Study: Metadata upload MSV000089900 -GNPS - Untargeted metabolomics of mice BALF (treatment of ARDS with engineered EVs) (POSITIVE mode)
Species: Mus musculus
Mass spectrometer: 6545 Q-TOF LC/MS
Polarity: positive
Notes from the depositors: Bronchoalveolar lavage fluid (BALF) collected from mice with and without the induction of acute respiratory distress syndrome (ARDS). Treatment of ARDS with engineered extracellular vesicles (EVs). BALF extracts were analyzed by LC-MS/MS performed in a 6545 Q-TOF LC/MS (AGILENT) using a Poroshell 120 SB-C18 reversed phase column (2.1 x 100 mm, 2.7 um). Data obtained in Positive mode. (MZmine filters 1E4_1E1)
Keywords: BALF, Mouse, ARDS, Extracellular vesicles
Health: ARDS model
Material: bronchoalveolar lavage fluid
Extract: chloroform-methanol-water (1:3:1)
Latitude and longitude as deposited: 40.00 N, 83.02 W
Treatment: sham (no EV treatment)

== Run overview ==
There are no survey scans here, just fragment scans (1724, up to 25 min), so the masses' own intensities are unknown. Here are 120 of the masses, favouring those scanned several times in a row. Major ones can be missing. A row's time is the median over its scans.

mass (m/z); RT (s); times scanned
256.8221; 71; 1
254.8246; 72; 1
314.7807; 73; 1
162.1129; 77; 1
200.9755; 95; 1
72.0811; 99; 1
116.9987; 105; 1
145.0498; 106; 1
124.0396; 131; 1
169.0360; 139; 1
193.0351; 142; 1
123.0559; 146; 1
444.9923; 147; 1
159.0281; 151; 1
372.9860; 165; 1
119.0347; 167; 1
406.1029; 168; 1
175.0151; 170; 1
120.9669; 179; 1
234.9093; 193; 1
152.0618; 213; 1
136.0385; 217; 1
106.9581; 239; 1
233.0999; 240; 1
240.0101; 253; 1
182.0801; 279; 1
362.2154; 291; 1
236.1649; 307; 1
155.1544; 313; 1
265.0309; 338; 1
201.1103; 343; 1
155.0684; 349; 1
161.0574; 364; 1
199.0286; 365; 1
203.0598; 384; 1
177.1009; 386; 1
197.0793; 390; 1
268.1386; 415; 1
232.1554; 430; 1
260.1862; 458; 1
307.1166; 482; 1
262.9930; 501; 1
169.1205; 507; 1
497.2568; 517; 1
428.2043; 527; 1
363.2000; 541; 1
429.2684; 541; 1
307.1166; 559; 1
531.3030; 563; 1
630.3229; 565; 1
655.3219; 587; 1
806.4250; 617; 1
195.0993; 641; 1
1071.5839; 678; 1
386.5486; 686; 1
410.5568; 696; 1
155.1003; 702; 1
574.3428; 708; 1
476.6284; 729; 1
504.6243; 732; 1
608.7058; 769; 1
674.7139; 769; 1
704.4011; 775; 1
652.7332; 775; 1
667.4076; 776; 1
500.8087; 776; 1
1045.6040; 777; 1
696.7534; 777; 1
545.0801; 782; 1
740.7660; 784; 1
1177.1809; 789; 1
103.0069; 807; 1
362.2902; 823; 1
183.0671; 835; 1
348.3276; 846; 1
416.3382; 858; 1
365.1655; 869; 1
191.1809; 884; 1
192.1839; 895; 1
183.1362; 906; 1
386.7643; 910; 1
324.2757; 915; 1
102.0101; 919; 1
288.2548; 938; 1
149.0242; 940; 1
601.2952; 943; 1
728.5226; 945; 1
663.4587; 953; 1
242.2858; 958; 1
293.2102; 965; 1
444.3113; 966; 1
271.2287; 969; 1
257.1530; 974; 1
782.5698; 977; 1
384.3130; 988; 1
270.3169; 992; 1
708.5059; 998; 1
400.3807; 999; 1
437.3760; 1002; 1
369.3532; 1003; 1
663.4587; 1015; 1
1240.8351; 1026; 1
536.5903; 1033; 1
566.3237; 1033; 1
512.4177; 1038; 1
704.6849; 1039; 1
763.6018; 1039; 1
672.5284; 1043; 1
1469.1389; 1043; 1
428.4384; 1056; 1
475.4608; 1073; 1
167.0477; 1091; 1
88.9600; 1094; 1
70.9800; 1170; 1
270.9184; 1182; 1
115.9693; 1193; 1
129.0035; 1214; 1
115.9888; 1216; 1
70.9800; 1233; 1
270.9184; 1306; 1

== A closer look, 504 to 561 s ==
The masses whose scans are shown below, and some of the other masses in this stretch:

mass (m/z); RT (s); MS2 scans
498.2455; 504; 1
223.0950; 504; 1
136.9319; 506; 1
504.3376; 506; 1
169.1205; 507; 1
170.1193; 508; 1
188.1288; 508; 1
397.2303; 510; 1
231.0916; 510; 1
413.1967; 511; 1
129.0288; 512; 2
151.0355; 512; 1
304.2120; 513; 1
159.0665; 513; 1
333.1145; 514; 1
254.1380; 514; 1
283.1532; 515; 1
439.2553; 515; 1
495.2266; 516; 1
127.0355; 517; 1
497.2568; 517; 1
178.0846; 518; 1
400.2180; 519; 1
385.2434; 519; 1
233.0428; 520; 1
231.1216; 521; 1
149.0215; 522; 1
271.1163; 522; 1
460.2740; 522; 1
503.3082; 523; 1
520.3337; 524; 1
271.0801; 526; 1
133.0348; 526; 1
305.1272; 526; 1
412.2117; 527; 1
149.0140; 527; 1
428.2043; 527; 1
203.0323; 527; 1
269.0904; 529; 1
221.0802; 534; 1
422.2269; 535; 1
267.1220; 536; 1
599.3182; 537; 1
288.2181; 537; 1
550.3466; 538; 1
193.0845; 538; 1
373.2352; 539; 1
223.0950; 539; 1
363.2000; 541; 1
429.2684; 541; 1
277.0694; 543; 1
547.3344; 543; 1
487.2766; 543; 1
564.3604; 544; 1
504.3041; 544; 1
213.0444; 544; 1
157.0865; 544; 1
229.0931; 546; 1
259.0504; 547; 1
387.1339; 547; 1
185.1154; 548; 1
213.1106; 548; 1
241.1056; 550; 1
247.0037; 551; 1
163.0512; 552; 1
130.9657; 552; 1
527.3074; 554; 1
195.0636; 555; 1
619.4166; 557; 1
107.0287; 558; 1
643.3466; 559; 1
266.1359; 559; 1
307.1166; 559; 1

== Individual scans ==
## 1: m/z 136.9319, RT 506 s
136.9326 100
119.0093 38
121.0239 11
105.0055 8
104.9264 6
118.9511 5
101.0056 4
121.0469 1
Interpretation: Reads as inorganic or metal-containing ion. This scan alone may not settle the call.

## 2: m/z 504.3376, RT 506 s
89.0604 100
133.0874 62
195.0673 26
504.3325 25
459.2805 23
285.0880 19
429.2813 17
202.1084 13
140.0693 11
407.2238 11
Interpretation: Precursor loses C2H7N to 459.2805. No formula scored well. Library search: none.

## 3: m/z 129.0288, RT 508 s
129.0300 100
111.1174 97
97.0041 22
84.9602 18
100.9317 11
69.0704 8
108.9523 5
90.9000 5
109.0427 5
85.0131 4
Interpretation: Reads as inorganic or metal-containing ion. This scan alone may not settle the call.

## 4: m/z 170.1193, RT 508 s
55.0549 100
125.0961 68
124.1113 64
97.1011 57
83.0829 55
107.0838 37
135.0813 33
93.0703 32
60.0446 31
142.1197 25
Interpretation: Ion formula probably C9H16NO2+.
Chance of each structure for C9H17NO3 [M+H-H2O]+:
- 8-amino-7-oxononanoic acid, CC(N)C(=O)CCCCCC(=O)O, p=0.07
- 9-amino-9-oxononanoic acid, NC(=O)CCCCCCCC(=O)O, p=0.06
- other, p=0.87
Peak assignments:
- m/z 135.0813 C9H11O+ (H2O + NH3 lost)
- m/z 125.0961 C8H13O+ (CH3NO lost)
- m/z 97.1011 C7H13+ (C2H3NO2 lost)
- m/z 93.0703 C7H9+ (C2H7NO2 lost)
- m/z 60.0446 C2H6NO+
- m/z 55.0549 C4H7+

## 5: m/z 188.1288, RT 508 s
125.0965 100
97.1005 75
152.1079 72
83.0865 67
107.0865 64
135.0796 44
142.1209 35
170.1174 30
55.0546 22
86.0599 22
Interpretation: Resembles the [M+H]+ spectrum of Azelaic acid (O=C(O)CCCCCCCC(=O)O, m/z 189.1121); the precursor differs by +HN -O. Likely C9H17NO3, observed as [M+H]+. The formula is firmer than the structure.
Peak assignments:
- m/z 170.1174 C9H16NO2+ (H2O lost)
- m/z 152.1079 C9H14NO+ (2 H2O lost)
- m/z 125.0965 C8H13O+ (CH5NO2 lost)
- m/z 107.0865 C8H11+
- m/z 97.1005 C7H13+ (C2H5NO3 lost)
- m/z 86.0599 C4H8NO+
- m/z 83.0865 C6H11+
- m/z 55.0546 C4H7+

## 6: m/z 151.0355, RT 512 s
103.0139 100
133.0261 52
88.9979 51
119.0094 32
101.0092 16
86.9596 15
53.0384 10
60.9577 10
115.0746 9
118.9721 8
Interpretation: Precursor loses CH4O to 119.0094. No formula scored well. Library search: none.

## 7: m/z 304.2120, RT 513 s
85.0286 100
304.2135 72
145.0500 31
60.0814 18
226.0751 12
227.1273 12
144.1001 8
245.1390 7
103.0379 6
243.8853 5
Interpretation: Level 3: CAR 8:0;O | C15H29NO5 | [M+H]+.
Peak assignments:
- m/z 304.2135 precursor
- m/z 245.1390 C12H21O5+ (C3H9N lost)
- m/z 227.1273 C12H19O4+
- m/z 145.0500 C6H9O4+
- m/z 85.0286 C4H5O2+
- m/z 60.0814 C3H10N+

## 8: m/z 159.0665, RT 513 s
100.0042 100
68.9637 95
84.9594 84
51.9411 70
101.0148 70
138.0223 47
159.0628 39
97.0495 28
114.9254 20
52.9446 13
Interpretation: Ion formula probably C7H11O4+. This scan alone may not settle the call. Some main peaks are unassigned, so the spectrum may be mixed.

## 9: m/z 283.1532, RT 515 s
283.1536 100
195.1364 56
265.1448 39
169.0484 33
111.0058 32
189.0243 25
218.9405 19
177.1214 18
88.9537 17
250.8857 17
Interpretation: Ion formula probably C13H24NaO5+.

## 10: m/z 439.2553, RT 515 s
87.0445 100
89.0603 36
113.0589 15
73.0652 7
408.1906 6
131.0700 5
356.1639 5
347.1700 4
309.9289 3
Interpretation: C20H39O10+; most likely C20H38O10 as [M+H]+. No structure assigned.
Chance of each structure for C20H38O10 [M+H]+:
- C=C(C)C(=O)OCCOCCOCCOCCOCCOCCOCCOCCO, p=0.08
- C=COCCOCCOCCOCCOCCOCCOCCOCCOC(C)=O, p=0.06
- CC(=O)OCCOCCOCCOCCOCCOCCOCC1COC(C)(C)O1 (in silico), p=0.04
- other, p=0.82
Peak assignments:
- m/z 131.0700 C6H11O3+
- m/z 89.0603 C4H9O2+
- m/z 87.0445 C4H7O2+
- m/z 73.0652 C4H9O+

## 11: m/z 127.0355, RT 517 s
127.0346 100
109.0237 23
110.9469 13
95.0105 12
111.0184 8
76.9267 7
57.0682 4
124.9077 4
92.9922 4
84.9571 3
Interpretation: Likely magnesium adduct ion: MgC3H7N2O2+. This scan alone may not settle the call.

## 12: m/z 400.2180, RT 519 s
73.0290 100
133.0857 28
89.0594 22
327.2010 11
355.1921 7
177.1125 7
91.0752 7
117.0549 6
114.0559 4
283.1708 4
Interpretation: Ion formula probably C16H34NO10+.
Chance of each structure for C16H30O10 [M+NH4]+:
- O=C(O)CCOCCOCCOCCOCCOCCOCCC(=O)O, p=0.38
- O=COCCOCCOCCOCCOCCOCCOCCOC=O (in silico), p=0.03
- other, p=0.59
Peak assignments:
- m/z 327.2010 C14H31O8+ (C2H3NO2 lost)
- m/z 177.1125 C8H17O4+
- m/z 133.0857 C6H13O3+
- m/z 117.0549 C5H9O3+
- m/z 91.0752 C4H11O2+
- m/z 89.0594 C4H9O2+
- m/z 73.0290 C3H5O2+

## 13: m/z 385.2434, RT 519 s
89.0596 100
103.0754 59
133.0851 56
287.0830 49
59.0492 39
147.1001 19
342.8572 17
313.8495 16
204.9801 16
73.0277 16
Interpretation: No formula scored well. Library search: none.

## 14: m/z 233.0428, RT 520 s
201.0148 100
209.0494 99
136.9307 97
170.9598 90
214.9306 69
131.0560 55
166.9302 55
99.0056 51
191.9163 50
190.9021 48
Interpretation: Composition C10H10NaO5+; not identified further. Another ion of the same compound would help confirm this. Some main peaks are unassigned, so the spectrum may be mixed.

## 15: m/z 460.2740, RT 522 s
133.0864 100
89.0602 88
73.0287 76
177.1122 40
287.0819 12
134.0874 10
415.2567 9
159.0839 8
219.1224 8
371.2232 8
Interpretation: C19H42NO11+; most likely C19H38O11 as [M+NH4]+. No structure assigned. Class: Carboxylic acids and derivatives.
Chance of each structure for C19H38O11 [M+NH4]+:
- O=COCCOCCOCCOCCOCCOCCOCCOCCOCCO (in silico), p=0.21
- other, p=0.79
Peak assignments:
- m/z 415.2567 C18H39O10+ (CH3NO lost)
- m/z 219.1224 C10H19O5+
- m/z 177.1122 C8H17O4+
- m/z 133.0864 C6H13O3+
- m/z 89.0602 C4H9O2+
- m/z 73.0287 C3H5O2+

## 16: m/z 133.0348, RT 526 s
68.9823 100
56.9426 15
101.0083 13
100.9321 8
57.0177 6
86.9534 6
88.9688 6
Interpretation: Likely magnesium adduct ion: MgC3H9O4+.

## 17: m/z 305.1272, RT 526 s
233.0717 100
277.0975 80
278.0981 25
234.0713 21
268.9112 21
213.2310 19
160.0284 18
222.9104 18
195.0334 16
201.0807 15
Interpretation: No formula scored well. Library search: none.

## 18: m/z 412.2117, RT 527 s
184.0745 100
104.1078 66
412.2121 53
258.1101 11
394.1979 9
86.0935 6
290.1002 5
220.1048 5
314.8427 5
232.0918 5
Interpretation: Tentatively the lipid LPC 9:1;O (C17H34NO8P, [M+H]+).
Peak assignments:
- m/z 412.2121 precursor
- m/z 394.1979 C17H33NO7P+ (H2O lost)
- m/z 290.1002 C8H21NO8P+
- m/z 258.1101 C8H21NO6P+
- m/z 184.0745 C5H15NO4P+
- m/z 104.1078 C5H14NO+

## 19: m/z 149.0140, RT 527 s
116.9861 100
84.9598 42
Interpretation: Reads as inorganic or metal-containing ion.

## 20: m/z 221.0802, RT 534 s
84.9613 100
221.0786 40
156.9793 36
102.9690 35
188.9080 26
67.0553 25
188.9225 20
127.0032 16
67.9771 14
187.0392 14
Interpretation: No formula scored well. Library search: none.

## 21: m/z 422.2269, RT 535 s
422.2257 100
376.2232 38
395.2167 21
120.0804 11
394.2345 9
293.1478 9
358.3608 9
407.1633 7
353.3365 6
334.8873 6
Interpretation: Precursor loses HCN to 395.2167. No formula scored well. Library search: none.

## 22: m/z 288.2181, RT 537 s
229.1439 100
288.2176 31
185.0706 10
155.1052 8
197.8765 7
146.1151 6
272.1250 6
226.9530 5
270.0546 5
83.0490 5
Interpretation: Ion formula probably C15H30NO4+.
Peak assignments:
- m/z 288.2176 precursor
- m/z 229.1439 C12H21O4+ (C3H9N lost)
- m/z 83.0490 C5H7O+

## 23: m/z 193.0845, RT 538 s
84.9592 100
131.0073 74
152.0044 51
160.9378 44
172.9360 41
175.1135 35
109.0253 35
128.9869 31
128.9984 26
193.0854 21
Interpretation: No formula scored well. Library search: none.

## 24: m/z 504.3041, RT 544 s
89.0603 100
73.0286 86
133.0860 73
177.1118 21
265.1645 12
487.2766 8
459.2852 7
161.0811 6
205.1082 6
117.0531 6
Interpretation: C21H46NO12+; most likely C21H42O12 as [M+NH4]+. No structure assigned. Class: Carboxylic acids and derivatives.
Peak assignments:
- m/z 487.2766 C21H43O12+ (NH3 lost)
- m/z 265.1645 C12H25O6+
- m/z 205.1082 C9H17O5+
- m/z 177.1118 C8H17O4+
- m/z 161.0811 C7H13O4+
- m/z 133.0860 C6H13O3+
- m/z 89.0603 C4H9O2+
- m/z 73.0286 C3H5O2+

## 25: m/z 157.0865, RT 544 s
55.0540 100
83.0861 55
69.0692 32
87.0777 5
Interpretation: Composition C8H13O3+; not identified further.
Peak assignments:
- m/z 83.0861 C6H11+ (C2H2O3 lost)
- m/z 69.0692 C5H9+ (C3H4O3 lost)
- m/z 55.0540 C4H7+

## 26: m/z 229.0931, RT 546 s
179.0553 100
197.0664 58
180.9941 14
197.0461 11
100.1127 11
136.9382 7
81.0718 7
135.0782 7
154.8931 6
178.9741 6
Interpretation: Precursor loses CH4O to 197.0664. No formula scored well. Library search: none.

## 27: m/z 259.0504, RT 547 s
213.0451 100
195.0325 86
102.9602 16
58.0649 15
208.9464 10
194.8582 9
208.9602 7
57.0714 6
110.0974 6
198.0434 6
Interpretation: Precursor loses CH2O2 to 213.0451. No formula scored well. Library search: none.

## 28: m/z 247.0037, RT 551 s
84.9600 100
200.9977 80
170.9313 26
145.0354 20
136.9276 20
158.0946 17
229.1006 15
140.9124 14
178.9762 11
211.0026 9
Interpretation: Precursor loses CH2O2 to 200.9977. No formula scored well. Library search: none.

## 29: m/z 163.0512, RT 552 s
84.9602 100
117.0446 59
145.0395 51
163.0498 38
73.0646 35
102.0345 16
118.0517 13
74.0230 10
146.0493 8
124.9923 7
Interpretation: C8H7N2O2+; most likely C8H6N2O2 as [M+H]+. No structure assigned.

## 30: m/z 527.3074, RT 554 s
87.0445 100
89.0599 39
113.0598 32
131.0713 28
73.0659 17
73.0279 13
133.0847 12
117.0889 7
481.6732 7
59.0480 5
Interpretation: Ion formula probably C24H47O12+.
Peak assignments:
- m/z 131.0713 C6H11O3+
- m/z 113.0598 C6H9O2+
- m/z 89.0599 C4H9O2+
- m/z 87.0445 C4H7O2+
- m/z 73.0659 C4H9O+
- m/z 73.0279 C3H5O2+

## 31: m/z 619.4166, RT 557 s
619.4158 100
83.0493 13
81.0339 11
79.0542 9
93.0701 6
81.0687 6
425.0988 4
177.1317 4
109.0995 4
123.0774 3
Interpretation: No formula scored well. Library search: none.

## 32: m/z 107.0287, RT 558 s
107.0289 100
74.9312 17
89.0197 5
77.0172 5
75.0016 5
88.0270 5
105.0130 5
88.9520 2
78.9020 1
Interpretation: Precursor loses CH2O to 77.0172, CH4O to 75.0016. No formula scored well. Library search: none.

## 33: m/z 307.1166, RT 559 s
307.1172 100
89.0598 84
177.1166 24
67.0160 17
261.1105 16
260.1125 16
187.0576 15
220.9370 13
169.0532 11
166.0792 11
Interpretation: Ion formula probably C14H20NaO6+.
Peak assignments:
- m/z 307.1172 precursor
- m/z 261.1105 C13H18NaO4+ (CH2O2 lost)
- m/z 187.0576 C6H12NaO5+
- m/z 89.0598 C4H9O2+
- m/z 67.0160 C2H4NaO+

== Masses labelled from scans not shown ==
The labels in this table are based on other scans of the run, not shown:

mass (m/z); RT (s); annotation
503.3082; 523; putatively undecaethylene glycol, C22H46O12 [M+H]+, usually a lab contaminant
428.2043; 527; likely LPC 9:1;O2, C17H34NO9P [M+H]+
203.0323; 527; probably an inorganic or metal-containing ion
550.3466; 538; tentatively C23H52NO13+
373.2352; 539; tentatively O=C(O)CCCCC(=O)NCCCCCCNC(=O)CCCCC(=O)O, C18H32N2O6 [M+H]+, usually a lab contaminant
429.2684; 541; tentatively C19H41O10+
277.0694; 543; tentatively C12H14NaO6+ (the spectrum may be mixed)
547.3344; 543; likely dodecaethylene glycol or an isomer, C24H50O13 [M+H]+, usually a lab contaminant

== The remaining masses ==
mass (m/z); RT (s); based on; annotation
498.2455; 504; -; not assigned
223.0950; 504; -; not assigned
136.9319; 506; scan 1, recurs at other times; probably an inorganic or metal-containing ion (perhaps background, or a peak's tail)
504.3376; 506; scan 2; not assigned
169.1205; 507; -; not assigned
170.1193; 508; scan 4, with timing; probably [M+H-H2O]+ of the molecule that gives 188.1288 (C9H17NO3)
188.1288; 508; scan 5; probably C9H17NO3 [M+H]+
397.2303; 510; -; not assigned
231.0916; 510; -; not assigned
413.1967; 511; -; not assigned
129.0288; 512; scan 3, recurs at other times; probably an inorganic or metal-containing ion (perhaps background, or a peak's tail)
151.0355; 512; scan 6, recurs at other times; not assigned (perhaps background, or a peak's tail)
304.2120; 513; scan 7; CAR 8:0;O, C15H29NO5 [M+H]+
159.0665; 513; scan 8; tentatively C7H11O4+ (the spectrum may be mixed)
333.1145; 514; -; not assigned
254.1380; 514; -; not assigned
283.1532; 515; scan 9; tentatively C13H24NaO5+
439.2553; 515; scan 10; probably C20H38O10 [M+H]+
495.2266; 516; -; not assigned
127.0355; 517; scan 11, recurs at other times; probably a magnesium adduct ion (perhaps background, or a peak's tail)
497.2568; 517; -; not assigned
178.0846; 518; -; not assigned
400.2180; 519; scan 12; tentatively C16H34NO10+
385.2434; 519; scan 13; not assigned
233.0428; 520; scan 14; probably C10H10NaO5+ (the spectrum may be mixed)
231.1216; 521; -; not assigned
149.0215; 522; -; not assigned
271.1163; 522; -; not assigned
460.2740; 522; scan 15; probably C19H38O11 [M+NH4]+
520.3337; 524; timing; probably [M+NH4]+ of the molecule that gives 503.3082 (putatively undecaethylene glycol), usually a lab contaminant
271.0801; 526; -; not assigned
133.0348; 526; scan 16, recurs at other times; probably a magnesium adduct ion (perhaps background, or a peak's tail)
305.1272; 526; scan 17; not assigned
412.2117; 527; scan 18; tentatively LPC 9:1;O, C17H34NO8P [M+H]+
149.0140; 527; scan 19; probably an inorganic or metal-containing ion
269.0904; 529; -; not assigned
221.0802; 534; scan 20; not assigned
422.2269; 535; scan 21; not assigned
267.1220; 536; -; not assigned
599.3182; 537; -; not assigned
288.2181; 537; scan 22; tentatively C15H30NO4+
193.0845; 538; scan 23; not assigned
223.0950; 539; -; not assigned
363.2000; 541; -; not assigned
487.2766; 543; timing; probably [M+H]+ of the molecule that gives 504.3041 (C21H42O12), in a PEG-type series, so probably a contaminant
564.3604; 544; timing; probably [M+NH4]+ of the molecule that gives 547.3344 (likely dodecaethylene glycol or an isomer), usually a lab contaminant
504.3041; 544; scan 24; probably C21H42O12 [M+NH4]+, in a PEG-type series, so probably a contaminant
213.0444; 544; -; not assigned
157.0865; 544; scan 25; C8H13O3+
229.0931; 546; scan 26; not assigned
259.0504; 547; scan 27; not assigned
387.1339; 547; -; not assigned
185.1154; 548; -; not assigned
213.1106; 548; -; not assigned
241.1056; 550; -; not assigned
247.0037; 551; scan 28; not assigned
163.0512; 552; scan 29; probably C8H6N2O2 [M+H]+
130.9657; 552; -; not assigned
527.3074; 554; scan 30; tentatively C24H47O12+
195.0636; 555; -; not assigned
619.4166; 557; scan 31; not assigned
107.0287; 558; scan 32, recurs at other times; not assigned (perhaps background, or a peak's tail)
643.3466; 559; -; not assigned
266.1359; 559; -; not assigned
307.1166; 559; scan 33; tentatively C14H20NaO6+

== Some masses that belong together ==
- At 508 s, 2 masses probably come from one molecule, C9H17NO3: 188.1288 [M+H]+ and 170.1193 [M+H-H2O]+.
- At 523 s, 2 masses probably come from one molecule, putatively undecaethylene glycol (C22H46O12), usually a lab contaminant: 503.3082 [M+H]+ and 520.3337 [M+NH4]+.
- At 543 s, 2 masses probably come from one molecule, likely dodecaethylene glycol or an isomer (C24H50O13), usually a lab contaminant: 547.3344 [M+H]+ and 564.3604 [M+NH4]+.
- At 544 s, 2 masses probably come from one molecule, C21H42O12, in a PEG-type series, so probably a contaminant: 504.3041 [M+NH4]+ and 487.2766 [M+H]+.